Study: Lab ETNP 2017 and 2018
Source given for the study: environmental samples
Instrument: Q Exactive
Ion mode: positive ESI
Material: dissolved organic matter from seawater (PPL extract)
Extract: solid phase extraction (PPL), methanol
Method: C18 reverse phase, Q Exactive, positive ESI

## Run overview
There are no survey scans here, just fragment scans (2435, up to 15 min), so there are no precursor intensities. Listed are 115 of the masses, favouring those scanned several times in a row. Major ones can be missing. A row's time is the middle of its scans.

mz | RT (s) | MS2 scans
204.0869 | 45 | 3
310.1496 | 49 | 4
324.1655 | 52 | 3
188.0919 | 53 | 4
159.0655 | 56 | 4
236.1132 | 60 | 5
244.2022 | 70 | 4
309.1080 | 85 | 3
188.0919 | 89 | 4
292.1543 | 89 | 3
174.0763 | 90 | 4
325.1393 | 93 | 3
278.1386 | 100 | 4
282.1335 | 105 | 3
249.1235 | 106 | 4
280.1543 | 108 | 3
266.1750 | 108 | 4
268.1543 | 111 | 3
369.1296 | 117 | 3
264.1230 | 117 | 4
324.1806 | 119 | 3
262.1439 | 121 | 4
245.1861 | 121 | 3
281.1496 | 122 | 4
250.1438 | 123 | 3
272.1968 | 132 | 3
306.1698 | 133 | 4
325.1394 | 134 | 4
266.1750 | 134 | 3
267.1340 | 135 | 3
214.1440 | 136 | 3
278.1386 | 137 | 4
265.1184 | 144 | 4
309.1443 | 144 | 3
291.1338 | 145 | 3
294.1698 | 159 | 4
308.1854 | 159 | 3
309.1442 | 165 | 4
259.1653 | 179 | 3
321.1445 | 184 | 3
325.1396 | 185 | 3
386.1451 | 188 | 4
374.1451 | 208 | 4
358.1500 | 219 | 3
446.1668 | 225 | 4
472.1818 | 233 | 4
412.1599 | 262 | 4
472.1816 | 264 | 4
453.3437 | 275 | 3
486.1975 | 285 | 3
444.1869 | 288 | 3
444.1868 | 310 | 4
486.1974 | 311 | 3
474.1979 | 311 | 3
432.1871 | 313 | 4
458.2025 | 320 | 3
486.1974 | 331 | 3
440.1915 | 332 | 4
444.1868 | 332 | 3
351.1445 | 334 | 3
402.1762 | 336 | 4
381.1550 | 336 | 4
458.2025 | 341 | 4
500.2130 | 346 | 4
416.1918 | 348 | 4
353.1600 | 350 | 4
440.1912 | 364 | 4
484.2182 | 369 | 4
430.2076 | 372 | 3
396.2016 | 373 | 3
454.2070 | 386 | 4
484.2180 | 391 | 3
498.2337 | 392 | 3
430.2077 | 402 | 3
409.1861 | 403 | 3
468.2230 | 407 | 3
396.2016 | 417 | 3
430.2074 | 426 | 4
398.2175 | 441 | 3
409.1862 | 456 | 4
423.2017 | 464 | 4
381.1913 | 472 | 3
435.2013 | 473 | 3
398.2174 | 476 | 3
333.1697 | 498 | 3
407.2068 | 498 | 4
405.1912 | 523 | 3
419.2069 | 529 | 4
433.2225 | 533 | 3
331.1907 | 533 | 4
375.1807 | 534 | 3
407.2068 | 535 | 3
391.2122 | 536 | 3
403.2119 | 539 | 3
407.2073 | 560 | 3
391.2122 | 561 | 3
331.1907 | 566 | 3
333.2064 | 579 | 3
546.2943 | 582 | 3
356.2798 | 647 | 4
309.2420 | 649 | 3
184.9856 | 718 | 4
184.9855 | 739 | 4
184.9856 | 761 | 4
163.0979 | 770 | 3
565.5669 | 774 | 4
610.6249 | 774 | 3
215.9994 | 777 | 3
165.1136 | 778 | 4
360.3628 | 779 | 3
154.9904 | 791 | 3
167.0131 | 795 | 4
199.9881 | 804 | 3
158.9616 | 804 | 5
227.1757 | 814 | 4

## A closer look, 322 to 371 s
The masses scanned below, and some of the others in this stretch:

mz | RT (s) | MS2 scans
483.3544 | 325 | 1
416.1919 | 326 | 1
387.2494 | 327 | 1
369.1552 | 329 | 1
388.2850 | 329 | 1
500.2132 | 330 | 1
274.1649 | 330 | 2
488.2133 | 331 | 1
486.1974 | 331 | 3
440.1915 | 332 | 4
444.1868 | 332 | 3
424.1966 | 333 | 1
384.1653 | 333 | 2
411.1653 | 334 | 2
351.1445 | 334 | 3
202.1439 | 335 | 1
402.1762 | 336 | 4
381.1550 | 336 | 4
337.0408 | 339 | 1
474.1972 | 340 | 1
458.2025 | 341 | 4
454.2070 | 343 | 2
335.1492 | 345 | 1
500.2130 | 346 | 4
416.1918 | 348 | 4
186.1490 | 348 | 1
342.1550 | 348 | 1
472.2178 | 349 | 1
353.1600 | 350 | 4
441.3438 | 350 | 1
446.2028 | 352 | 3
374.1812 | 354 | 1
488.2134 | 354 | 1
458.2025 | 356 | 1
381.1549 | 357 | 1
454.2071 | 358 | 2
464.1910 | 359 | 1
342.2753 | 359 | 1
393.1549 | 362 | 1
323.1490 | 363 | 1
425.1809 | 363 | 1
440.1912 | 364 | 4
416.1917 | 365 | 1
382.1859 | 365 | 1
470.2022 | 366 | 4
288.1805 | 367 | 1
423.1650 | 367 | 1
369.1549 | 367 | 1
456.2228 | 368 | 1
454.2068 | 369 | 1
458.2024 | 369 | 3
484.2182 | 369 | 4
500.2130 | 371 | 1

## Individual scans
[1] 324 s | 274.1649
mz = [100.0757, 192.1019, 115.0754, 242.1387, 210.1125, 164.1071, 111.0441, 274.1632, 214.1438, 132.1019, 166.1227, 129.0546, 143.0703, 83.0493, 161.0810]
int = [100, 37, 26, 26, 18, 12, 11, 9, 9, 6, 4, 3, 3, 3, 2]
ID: C13H24NO5+; most likely C13H23NO5 as [M+H]+. No structure assigned. Estimated probability 0.99. Likely class: Fatty Acyls.
Peak formulas, by exact mass: 100.0757 C5H10NO+ | 111.0441 C6H7O2+ | 115.0754 C6H11O2+ | 132.1019 C6H14NO2+ | 164.1071 C10H14NO+ | 166.1227 C10H16NO+ | 192.1019 C11H14NO2+ | 210.1125 C11H16NO3+ | 214.1438 C11H20NO3+ (loss of C2H4O2) | 242.1387 C12H20NO4+ (loss of CH4O) | 274.1632 C13H24NO5+ (precursor)

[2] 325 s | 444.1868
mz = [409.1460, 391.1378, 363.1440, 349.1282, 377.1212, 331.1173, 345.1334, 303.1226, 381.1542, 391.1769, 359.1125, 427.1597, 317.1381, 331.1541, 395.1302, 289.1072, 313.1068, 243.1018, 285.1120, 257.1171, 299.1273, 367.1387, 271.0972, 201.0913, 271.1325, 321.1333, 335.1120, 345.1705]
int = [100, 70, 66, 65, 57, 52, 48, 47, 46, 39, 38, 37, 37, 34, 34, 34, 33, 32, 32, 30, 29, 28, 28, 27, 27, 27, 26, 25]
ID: C20H30NO10+; most likely C20H26O10 as [M+NH4]+. No structure assigned. Estimated probability 0.98.
Peak formulas, by exact mass: 201.0913 C13H13O2+ | 243.1018 C15H15O3+ | 271.1325 C17H19O3+ | 285.1120 C17H17O4+ | 299.1273 C18H19O4+ | 303.1226 C17H19O5+ | 313.1068 C18H17O5+ | 317.1381 C18H21O5+ | 321.1333 C17H21O6+ | 331.1173 C18H19O6+ | 331.1541 C19H23O5+ | 335.1120 C17H19O7+ | 345.1334 C19H21O6+ | 349.1282 C18H21O7+ | 359.1125 C19H19O7+ | 363.1440 C19H23O7+ | 367.1387 C18H23O8+ (loss of C2H7NO2) | 381.1542 C19H25O8+ (loss of CH5NO2) | 391.1378 C20H23O8+ (loss of 2 H2O + NH3) | 427.1597 C20H27O10+ (loss of NH3)

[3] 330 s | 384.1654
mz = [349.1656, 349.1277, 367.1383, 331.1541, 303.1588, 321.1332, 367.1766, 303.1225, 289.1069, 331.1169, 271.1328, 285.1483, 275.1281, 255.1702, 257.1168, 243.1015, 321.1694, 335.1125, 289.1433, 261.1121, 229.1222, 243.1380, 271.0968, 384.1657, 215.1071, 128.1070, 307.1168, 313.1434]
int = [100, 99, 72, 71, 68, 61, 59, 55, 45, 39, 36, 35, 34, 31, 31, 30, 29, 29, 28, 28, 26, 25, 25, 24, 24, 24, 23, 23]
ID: Ion formula C18H26NO8+; adduct and structure open. Estimated probability 0.99.
Peak formulas, by exact mass: 215.1071 C14H15O2+ | 229.1222 C15H17O2+ | 243.1015 C15H15O3+ | 243.1380 C16H19O2+ | 257.1168 C16H17O3+ | 261.1121 C15H17O4+ | 271.0968 C16H15O4+ | 271.1328 C17H19O3+ | 275.1281 C16H19O4+ | 289.1069 C16H17O5+ | 289.1433 C17H21O4+ (loss of CH5NO4) | 303.1225 C17H19O5+ | 307.1168 C16H19O6+ (loss of C2H7NO2) | 321.1332 C17H21O6+ (loss of CH5NO2) | 331.1169 C18H19O6+ (loss of 2 H2O + NH3) | 335.1125 C17H19O7+ | 349.1277 C18H21O7+ (loss of H2O + NH3) | 367.1383 C18H23O8+ (loss of NH3) | 384.1657 C18H26NO8+ (precursor)

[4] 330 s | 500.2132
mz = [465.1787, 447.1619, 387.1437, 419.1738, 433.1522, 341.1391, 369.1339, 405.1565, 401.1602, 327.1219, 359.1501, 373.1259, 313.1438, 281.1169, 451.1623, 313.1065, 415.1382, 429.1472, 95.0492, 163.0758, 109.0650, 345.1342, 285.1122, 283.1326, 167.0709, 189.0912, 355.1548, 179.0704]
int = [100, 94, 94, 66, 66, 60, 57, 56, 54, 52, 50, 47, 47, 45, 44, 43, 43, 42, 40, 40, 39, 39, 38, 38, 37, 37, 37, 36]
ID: C23H34NO11+; most likely C23H30O11 as [M+NH4]+. No structure assigned. Estimated probability 0.95.
Peak formulas, by exact mass: 95.0492 C6H7O+ | 109.0650 C7H9O+ | 163.0758 C10H11O2+ | 167.0709 C9H11O3+ | 179.0704 C10H11O3+ | 189.0912 C12H13O2+ | 341.1391 C20H21O5+ | 355.1548 C21H23O5+ | 359.1501 C20H23O6+ | 369.1339 C21H21O6+ | 387.1437 C21H23O7+ | 401.1602 C22H25O7+ | 405.1565 C21H25O8+ | 415.1382 C22H23O8+

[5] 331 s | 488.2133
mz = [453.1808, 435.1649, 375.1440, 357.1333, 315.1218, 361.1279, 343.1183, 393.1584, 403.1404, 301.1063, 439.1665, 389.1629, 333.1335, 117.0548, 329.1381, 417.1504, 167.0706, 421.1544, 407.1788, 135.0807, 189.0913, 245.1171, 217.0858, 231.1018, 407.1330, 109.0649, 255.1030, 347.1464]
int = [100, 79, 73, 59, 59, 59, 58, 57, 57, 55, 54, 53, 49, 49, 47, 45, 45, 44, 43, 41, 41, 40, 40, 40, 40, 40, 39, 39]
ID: Best ion formula, uncertain: C22H34NO11+. Another ion of the same compound would help confirm this. Estimated probability 0.85.
Peak formulas, by exact mass: 109.0649 C7H9O+ | 117.0548 C5H9O3+ | 135.0807 C9H11O+ | 167.0706 C9H11O3+ | 189.0913 C12H13O2+ | 217.0858 C13H13O3+ | 231.1018 C14H15O3+ | 245.1171 C15H17O3+ | 329.1381 C19H21O5+ | 343.1183 C19H19O6+ | 357.1333 C20H21O6+ | 361.1279 C19H21O7+ | 375.1440 C20H23O7+ | 403.1404 C21H23O8+ | 407.1330 C20H23O9+ | 407.1788 C17H29NO10+• | 435.1649 C22H27O9+ (loss of 2 H2O + NH3)

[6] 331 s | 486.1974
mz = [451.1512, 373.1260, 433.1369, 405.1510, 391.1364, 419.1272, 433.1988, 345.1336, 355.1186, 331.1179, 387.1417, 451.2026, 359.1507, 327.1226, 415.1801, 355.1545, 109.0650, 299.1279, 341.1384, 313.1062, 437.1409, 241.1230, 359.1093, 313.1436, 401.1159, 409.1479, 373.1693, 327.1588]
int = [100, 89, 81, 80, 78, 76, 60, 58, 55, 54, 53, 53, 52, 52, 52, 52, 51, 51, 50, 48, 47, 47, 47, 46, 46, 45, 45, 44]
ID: Ion formula C22H32NO11+; adduct and structure open. This scan alone may not settle the call.

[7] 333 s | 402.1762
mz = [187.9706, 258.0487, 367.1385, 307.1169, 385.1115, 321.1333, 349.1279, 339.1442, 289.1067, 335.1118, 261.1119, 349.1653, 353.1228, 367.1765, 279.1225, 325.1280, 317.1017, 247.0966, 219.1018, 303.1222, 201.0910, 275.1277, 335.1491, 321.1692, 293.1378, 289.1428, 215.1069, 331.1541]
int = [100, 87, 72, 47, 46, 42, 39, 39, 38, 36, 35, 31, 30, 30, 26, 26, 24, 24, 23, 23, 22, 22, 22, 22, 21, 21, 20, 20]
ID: C18H28NO9+; most likely C18H24O9 as [M+NH4]+. No structure assigned. Estimated probability 0.99.
Peak formulas, by exact mass: 201.0910 C13H13O2+ | 215.1069 C14H15O2+ | 219.1018 C13H15O3+ | 261.1119 C15H17O4+ | 275.1277 C16H19O4+ | 279.1225 C15H19O5+ | 289.1067 C16H17O5+ | 289.1428 C17H21O4+ | 293.1378 C16H21O5+ | 303.1222 C17H19O5+ | 307.1169 C16H19O6+ | 317.1017 C17H17O6+ | 321.1333 C17H21O6+ | 325.1280 C16H21O7+ (loss of C2H7NO2) | 335.1118 C17H19O7+ | 339.1442 C17H23O7+ (loss of CH5NO2) | 349.1279 C18H21O7+ (loss of 2 H2O + NH3) | 353.1228 C17H21O8+ | 367.1385 C18H23O8+ (loss of H2O + NH3)

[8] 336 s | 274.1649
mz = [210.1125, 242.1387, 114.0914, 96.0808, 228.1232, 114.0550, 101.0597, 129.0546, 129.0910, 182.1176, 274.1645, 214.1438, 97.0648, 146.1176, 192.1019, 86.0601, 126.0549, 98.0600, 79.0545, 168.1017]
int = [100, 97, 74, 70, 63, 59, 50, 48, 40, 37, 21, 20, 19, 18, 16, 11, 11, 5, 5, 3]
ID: C13H24NO5+; most likely C13H23NO5 as [M+H]+. No structure assigned. Estimated probability 1.00. Likely class: Fatty Acyls.
Ranked candidates for C13H23NO5 [M+H]+: COC(=O)CCCCCNC(=O)CCCC(=O)OC (in silico): 0.11 | 6-[(6-methoxy-6-oxohexyl)amino]-6-oxohexanoic acid, COC(=O)CCCCCNC(=O)CCCCC(=O)O: 0.04 | other: 0.85
Peak formulas, by exact mass: 79.0545 C6H7+ | 86.0601 C4H8NO+ | 96.0808 C6H10N+ | 97.0648 C6H9O+ | 98.0600 C5H8NO+ | 101.0597 C5H9O2+ | 114.0550 C5H8NO2+ | 114.0914 C6H12NO+ | 126.0549 C6H8NO2+ | 129.0546 C6H9O3+ | 129.0910 C7H13O2+ | 146.1176 C7H16NO2+ | 182.1176 C10H16NO2+ (loss of C3H8O3) | 192.1019 C11H14NO2+ | 210.1125 C11H16NO3+ | 214.1438 C11H20NO3+ (loss of C2H4O2) | 228.1232 C11H18NO4+ (loss of C2H6O) | 242.1387 C12H20NO4+ (loss of CH4O) | 274.1645 C13H24NO5+ (precursor)

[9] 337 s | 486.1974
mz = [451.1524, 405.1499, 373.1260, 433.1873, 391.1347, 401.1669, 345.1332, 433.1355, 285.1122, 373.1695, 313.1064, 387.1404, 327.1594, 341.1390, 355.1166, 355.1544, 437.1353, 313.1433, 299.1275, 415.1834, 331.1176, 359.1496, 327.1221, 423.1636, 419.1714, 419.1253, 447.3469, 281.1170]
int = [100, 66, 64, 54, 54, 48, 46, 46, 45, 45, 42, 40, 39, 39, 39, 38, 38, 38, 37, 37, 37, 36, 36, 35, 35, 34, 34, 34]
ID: Ion formula C22H32NO11+; adduct and structure open.

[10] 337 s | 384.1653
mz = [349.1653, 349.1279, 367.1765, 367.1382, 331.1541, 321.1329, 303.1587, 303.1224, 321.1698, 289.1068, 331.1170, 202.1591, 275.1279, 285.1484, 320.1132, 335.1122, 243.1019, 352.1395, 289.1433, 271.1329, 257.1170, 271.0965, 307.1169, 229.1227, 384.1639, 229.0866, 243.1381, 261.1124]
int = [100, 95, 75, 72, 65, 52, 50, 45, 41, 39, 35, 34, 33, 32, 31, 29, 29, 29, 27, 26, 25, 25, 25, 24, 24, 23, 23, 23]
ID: Ion formula C18H26NO8+; adduct and structure open. Estimated probability 0.99.
Peak formulas, by exact mass: 202.1591 C14H20N+ | 229.1227 C15H17O2+ | 243.1019 C15H15O3+ | 243.1381 C16H19O2+ | 257.1170 C16H17O3+ | 261.1124 C15H17O4+ | 271.0965 C16H15O4+ | 271.1329 C17H19O3+ | 275.1279 C16H19O4+ | 289.1068 C16H17O5+ | 289.1433 C17H21O4+ (loss of CH5NO4) | 303.1224 C17H19O5+ | 307.1169 C16H19O6+ (loss of C2H7NO2) | 320.1132 C16H18NO6+ | 321.1329 C17H21O6+ (loss of CH5NO2) | 331.1170 C18H19O6+ (loss of 2 H2O + NH3) | 335.1122 C17H19O7+ | 349.1279 C18H21O7+ (loss of H2O + NH3) | 352.1395 C17H22NO7+ (loss of CH4O) | 367.1382 C18H23O8+ (loss of NH3) | 384.1639 C18H26NO8+ (precursor)

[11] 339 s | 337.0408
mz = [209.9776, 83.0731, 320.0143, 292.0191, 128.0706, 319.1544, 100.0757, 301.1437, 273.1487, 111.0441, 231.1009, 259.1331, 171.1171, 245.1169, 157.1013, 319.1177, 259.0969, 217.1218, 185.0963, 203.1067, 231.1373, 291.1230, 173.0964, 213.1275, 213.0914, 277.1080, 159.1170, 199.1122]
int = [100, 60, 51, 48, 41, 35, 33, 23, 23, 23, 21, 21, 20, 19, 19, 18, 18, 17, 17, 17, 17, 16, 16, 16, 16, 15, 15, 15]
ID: Mass differences fit NH3 to 320.0143, CH3NO to 292.0191. Small ions: 128.0706 C6H10NO2+, 111.0441 C6H7O2+, 100.0757 C5H10NO+. Ranked ion formulas (unconfirmed): C15H14ClN2O3S+ 0.38; C13H13N4O3S2+ 0.12.

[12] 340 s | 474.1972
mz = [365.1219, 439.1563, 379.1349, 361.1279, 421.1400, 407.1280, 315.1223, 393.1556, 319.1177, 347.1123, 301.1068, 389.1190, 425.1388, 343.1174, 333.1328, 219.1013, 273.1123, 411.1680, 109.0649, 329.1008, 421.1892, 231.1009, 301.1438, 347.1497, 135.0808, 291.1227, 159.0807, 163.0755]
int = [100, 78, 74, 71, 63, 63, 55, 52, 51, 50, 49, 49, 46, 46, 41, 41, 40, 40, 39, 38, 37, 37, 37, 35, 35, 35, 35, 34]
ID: Best ion formula, uncertain: C21H32NO11+. Estimated probability 0.56.
Peak formulas, by exact mass: 109.0649 C7H9O+ | 135.0808 C9H11O+ | 159.0807 C11H11O+ | 163.0755 C10H11O2+ | 219.1013 C13H15O3+ | 231.1009 C14H15O3+ | 291.1227 C16H19O5+ | 301.1438 C18H21O4+ | 315.1223 C18H19O5+ | 329.1008 C18H17O6+ | 333.1328 C18H21O6+ | 343.1174 C19H19O6+ | 347.1123 C18H19O7+ | 347.1497 C19H23O6+ | 361.1279 C19H21O7+ | 365.1219 C18H21O8+ | 393.1556 C20H25O8+

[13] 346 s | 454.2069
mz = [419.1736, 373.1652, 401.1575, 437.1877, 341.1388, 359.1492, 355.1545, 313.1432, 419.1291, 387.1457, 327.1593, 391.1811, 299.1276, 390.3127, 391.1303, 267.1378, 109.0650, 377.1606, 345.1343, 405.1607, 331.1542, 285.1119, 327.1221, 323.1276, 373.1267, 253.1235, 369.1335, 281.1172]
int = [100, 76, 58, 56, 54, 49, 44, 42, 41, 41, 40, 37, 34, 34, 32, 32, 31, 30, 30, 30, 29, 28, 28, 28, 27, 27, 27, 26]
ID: Ion formula C22H32NO9+; adduct and structure open. Estimated probability 0.99. Likely class: Prenol lipids.
Peak formulas, by exact mass: 109.0650 C7H9O+ | 313.1432 C19H21O4+ | 323.1276 C20H19O4+ | 327.1221 C19H19O5+ | 327.1593 C20H23O4+ | 331.1542 C19H23O5+ | 341.1388 C20H21O5+ | 345.1343 C19H21O6+ | 355.1545 C21H23O5+ | 359.1492 C20H23O6+ | 369.1335 C21H21O6+ | 373.1267 C20H21O7+ | 373.1652 C21H25O6+ | 377.1606 C20H25O7+ (loss of C2H7NO2) | 387.1457 C21H23O7+ | 401.1575 C22H25O7+ (loss of 2 H2O + NH3)

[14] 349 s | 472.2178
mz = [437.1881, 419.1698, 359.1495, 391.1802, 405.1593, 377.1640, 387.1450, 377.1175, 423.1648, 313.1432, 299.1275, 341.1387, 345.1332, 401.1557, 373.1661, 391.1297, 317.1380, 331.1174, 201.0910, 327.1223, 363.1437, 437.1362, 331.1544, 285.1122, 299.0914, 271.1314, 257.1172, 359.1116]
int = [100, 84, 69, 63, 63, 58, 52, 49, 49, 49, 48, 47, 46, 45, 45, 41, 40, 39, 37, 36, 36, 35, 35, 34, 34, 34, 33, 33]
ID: C22H34NO10+; most likely C22H30O10 as [M+NH4]+. No structure assigned.

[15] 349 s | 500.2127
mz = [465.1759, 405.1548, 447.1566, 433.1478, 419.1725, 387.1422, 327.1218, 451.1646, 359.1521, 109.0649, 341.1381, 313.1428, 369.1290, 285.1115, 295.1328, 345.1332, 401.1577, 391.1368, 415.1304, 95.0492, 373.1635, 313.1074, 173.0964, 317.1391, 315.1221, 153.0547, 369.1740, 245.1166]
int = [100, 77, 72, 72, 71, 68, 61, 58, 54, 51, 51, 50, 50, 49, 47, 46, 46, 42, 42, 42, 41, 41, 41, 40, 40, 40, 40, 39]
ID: Ion formula C23H34NO11+; adduct and structure open. Estimated probability 1.00.
Peak formulas, by exact mass: 95.0492 C6H7O+ | 109.0649 C7H9O+ | 153.0547 C8H9O3+ | 173.0964 C12H13O+ | 245.1166 C15H17O3+ | 317.1391 C18H21O5+ | 341.1381 C20H21O5+ | 369.1740 C15H29O10+ | 373.1635 C21H25O6+ | 387.1422 C21H23O7+ | 401.1577 C22H25O7+ | 405.1548 C21H25O8+ | 433.1478 C22H25O9+ | 465.1759 C23H29O10+ (loss of H2O + NH3)

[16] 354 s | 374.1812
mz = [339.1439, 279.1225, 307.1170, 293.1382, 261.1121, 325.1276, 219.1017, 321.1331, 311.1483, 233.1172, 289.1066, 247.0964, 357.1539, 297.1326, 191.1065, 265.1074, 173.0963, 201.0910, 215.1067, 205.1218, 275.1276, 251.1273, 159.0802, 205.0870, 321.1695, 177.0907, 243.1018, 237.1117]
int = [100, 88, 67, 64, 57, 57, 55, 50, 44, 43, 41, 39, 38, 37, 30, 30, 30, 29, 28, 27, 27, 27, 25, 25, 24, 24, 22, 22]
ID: C17H28NO8+; most likely C17H24O8 as [M+NH4]+. No structure assigned. Estimated probability 0.98.
Peak formulas, by exact mass: 159.0802 C11H11O+ | 173.0963 C12H13O+ | 177.0907 C11H13O2+ | 191.1065 C12H15O2+ | 201.0910 C13H13O2+ | 205.0870 C12H13O3+ | 205.1218 C13H17O2+ | 215.1067 C14H15O2+ | 233.1172 C14H17O3+ | 237.1117 C13H17O4+ | 243.1018 C15H15O3+ | 247.0964 C14H15O4+ | 251.1273 C14H19O4+ | 261.1121 C15H17O4+ | 265.1074 C14H17O5+ | 275.1276 C16H19O4+ | 279.1225 C15H19O5+ | 289.1066 C16H17O5+ | 293.1382 C16H21O5+ | 297.1326 C15H21O6+ (loss of C2H7NO2) | 307.1170 C16H19O6+ | 311.1483 C16H23O6+ (loss of CH5NO2) | 321.1331 C17H21O6+ (loss of 2 H2O + NH3) | 325.1276 C16H21O7+ | 339.1439 C17H23O7+ (loss of H2O + NH3) | 357.1539 C17H25O8+ (loss of NH3)

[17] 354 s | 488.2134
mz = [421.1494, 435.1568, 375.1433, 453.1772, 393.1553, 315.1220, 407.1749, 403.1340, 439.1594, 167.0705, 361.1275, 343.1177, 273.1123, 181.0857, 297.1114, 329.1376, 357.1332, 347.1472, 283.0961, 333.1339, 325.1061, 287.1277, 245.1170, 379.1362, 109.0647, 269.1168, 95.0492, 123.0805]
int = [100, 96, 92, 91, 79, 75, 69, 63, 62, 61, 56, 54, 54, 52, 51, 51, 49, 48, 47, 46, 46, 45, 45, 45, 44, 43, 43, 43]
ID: Ion formula C22H34NO11+; adduct and structure open. Estimated probability 0.98.
Peak formulas, by exact mass: 95.0492 C6H7O+ | 109.0647 C7H9O+ | 123.0805 C8H11O+ | 167.0705 C9H11O3+ | 181.0857 C10H13O3+ | 245.1170 C15H17O3+ | 325.1061 C19H17O5+ | 329.1376 C19H21O5+ | 343.1177 C19H19O6+ | 357.1332 C20H21O6+ | 361.1275 C19H21O7+ | 375.1433 C20H23O7+ | 393.1553 C20H25O8+ | 421.1494 C21H25O9+ | 439.1594 C21H27O10+ | 453.1772 C22H29O10+ (loss of H2O + NH3)

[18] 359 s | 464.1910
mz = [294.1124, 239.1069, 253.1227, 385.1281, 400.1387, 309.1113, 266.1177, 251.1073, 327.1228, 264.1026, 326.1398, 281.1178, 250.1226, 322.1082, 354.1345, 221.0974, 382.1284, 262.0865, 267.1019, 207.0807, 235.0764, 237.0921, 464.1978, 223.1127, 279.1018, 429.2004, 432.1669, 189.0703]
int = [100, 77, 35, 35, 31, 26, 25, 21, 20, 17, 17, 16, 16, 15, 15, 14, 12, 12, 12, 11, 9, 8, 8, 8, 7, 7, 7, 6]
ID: Ion formula C21H31NNaO9+; adduct and structure open. Another ion of the same compound would help confirm this. Estimated probability 0.93.
Peak formulas, by exact mass: 189.0703 C15H9+ | 207.0807 C15H11O+ | 223.1127 C16H15O+ | 235.0764 C16H11O2+ | 237.0921 C16H13O2+ | 239.1069 C16H15O2+ | 250.1226 C17H16NO+ | 251.1073 C17H15O2+ | 253.1227 C17H17O2+ | 279.1018 C18H15O3+ | 281.1178 C18H17O3+ | 294.1124 C18H16NO3+ | 309.1113 C19H17O4+ | 322.1082 C19H16NO4+ | 326.1398 C19H20NO4+ | 327.1228 C19H19O5+ | 354.1345 C20H20NO5+

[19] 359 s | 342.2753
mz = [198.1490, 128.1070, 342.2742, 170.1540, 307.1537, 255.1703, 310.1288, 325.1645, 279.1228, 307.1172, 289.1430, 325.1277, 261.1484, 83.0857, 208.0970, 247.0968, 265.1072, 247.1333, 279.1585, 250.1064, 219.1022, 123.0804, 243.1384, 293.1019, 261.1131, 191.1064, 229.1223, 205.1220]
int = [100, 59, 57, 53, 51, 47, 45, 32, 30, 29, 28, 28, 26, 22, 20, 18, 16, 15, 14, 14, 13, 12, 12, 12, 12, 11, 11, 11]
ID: Ion formula C18H36N3O3+; adduct and structure open. This scan alone may not settle the call. Much of the strong signal is not assigned to this ion.

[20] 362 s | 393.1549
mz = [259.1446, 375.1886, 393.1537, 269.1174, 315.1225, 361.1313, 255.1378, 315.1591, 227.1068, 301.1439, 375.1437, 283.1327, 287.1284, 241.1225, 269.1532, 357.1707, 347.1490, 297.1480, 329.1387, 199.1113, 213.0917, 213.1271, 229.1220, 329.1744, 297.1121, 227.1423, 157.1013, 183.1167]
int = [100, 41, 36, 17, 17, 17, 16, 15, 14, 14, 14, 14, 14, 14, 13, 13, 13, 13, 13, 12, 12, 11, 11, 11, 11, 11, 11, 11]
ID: C20H25O8+; most likely C20H24O8 as [M+H]+. No structure assigned. Estimated probability 0.87.
Peak formulas, by exact mass: 157.1013 C12H13+ | 183.1167 C14H15+ | 199.1113 C14H15O+ | 213.0917 C14H13O2+ | 213.1271 C15H17O+ | 227.1068 C15H15O2+ | 227.1423 C16H19O+ | 229.1220 C15H17O2+ | 241.1225 C16H17O2+ | 255.1378 C17H19O2+ | 269.1174 C17H17O3+ | 269.1532 C18H21O2+ | 283.1327 C18H19O3+ | 287.1284 C17H19O4+ | 297.1121 C18H17O4+ | 297.1480 C19H21O3+ (loss of CH4O5) | 301.1439 C18H21O4+ (loss of C2H4O4) | 315.1225 C18H19O5+ (loss of C2H6O3) | 315.1591 C19H23O4+ (loss of CH2O4) | 329.1387 C19H21O5+ (loss of CH2O2 + H2O) | 347.1490 C19H23O6+ (loss of CH2O2) | 375.1437 C20H23O7+ (loss of H2O) | 393.1537 C20H25O8+ (precursor)

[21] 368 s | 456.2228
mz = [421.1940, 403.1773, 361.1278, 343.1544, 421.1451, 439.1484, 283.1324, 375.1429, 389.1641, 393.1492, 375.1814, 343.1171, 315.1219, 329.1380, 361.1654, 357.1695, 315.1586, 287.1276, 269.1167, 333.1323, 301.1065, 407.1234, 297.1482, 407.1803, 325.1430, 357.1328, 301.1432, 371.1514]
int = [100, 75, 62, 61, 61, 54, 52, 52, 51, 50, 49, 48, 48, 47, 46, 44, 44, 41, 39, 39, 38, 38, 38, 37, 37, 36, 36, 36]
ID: C22H34NO9+; most likely C22H30O9 as [M+NH4]+. No structure assigned. Much of the strong signal is not assigned to this ion.

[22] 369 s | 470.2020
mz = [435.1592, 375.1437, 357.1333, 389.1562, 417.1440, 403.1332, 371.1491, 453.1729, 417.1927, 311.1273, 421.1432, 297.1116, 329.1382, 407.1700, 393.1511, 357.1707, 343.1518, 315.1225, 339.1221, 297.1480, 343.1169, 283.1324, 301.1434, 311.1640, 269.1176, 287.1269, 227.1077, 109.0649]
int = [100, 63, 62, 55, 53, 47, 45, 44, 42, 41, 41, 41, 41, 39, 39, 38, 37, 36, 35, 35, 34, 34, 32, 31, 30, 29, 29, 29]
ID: C22H32NO10+; most likely C22H28O10 as [M+NH4]+. No structure assigned. Estimated probability 0.95.
Peak formulas, by exact mass: 109.0649 C7H9O+ | 227.1077 C15H15O2+ | 287.1269 C17H19O4+ | 297.1480 C19H21O3+ | 301.1434 C18H21O4+ | 311.1273 C19H19O4+ | 311.1640 C20H23O3+ | 329.1382 C19H21O5+ | 339.1221 C20H19O5+ | 343.1169 C19H19O6+ | 357.1333 C20H21O6+ | 357.1707 C21H25O5+ | 371.1491 C21H23O6+ | 375.1437 C20H23O7+ | 407.1700 C21H27O8+ (loss of CH5NO2)

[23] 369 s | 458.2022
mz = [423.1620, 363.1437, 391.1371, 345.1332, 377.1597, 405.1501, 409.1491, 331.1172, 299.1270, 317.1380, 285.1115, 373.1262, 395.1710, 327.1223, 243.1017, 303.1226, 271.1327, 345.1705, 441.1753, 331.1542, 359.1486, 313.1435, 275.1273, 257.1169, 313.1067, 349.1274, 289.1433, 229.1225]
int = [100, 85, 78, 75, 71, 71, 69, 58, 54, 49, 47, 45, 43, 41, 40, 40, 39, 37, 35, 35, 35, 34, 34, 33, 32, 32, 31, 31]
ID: C21H32NO10+; most likely C21H28O10 as [M+NH4]+. No structure assigned. Estimated probability 0.95.
Peak formulas, by exact mass: 229.1225 C15H17O2+ | 243.1017 C15H15O3+ | 275.1273 C16H19O4+ | 289.1433 C17H21O4+ | 299.1270 C18H19O4+ | 313.1067 C18H17O5+ | 313.1435 C19H21O4+ | 317.1380 C18H21O5+ | 327.1223 C19H19O5+ | 331.1172 C18H19O6+ | 331.1542 C19H23O5+ | 345.1332 C19H21O6+ | 345.1705 C20H25O5+ | 349.1274 C18H21O7+ | 359.1486 C20H23O6+ | 363.1437 C19H23O7+ | 377.1597 C20H25O7+ | 391.1371 C20H23O8+ | 395.1710 C20H27O8+ (loss of CH5NO2) | 409.1491 C20H25O9+ | 441.1753 C21H29O10+ (loss of NH3)

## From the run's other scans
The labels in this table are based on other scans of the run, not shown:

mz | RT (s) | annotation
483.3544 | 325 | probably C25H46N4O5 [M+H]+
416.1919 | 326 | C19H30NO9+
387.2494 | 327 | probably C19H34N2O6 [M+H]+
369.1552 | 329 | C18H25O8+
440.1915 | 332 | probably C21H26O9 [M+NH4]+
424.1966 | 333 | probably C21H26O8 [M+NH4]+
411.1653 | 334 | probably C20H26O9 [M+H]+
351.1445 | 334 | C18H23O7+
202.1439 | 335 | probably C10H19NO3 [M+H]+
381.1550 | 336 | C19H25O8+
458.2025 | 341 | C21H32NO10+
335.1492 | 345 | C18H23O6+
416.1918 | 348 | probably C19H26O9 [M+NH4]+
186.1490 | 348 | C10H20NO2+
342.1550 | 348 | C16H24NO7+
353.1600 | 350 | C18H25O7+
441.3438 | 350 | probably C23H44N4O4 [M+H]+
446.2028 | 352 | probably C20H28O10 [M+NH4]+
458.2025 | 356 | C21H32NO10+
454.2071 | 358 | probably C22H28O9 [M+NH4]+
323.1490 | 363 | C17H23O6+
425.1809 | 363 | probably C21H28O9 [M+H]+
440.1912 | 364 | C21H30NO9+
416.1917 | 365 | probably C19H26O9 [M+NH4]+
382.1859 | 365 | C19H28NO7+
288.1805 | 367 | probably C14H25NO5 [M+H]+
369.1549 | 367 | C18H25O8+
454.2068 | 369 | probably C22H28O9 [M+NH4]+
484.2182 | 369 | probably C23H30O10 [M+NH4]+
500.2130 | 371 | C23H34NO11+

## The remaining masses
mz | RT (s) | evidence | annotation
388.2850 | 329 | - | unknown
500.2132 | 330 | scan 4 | probably C23H30O11 [M+NH4]+
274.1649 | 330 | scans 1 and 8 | probably C13H23NO5 [M+H]+
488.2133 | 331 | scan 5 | tentatively C22H34NO11+
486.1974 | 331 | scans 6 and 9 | probably C22H32NO11+
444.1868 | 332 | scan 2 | probably C20H26O10 [M+NH4]+
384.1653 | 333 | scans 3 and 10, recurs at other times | C18H26NO8+ (perhaps background, or a peak's tail)
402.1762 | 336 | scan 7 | probably C18H24O9 [M+NH4]+
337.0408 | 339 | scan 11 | unknown
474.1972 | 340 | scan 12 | tentatively C21H32NO11+
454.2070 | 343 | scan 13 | C22H32NO9+
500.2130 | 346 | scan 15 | C23H34NO11+
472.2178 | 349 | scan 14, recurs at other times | probably C22H30O10 [M+NH4]+ (perhaps background, or a peak's tail)
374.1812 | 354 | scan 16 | probably C17H24O8 [M+NH4]+
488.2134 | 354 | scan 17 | C22H34NO11+
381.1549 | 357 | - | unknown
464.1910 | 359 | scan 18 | probably C21H31NNaO9+
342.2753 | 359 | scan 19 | probably C18H36N3O3+ (the spectrum may be mixed)
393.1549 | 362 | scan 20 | probably C20H24O8 [M+H]+
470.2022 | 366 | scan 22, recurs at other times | probably C22H28O10 [M+NH4]+ (perhaps background, or a peak's tail)
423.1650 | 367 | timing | probably [M+H-H2O]+ of the molecule that gives 458.2024 (C21H28O10)
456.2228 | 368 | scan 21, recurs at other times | probably C22H30O9 [M+NH4]+ (the spectrum may be mixed) (perhaps background, or a peak's tail)
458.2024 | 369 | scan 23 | probably C21H28O10 [M+NH4]+

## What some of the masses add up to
- At 369 s, 2 masses probably come from one molecule, C21H28O10: 458.2024 [M+NH4]+ and 423.1650 [M+H-H2O]+.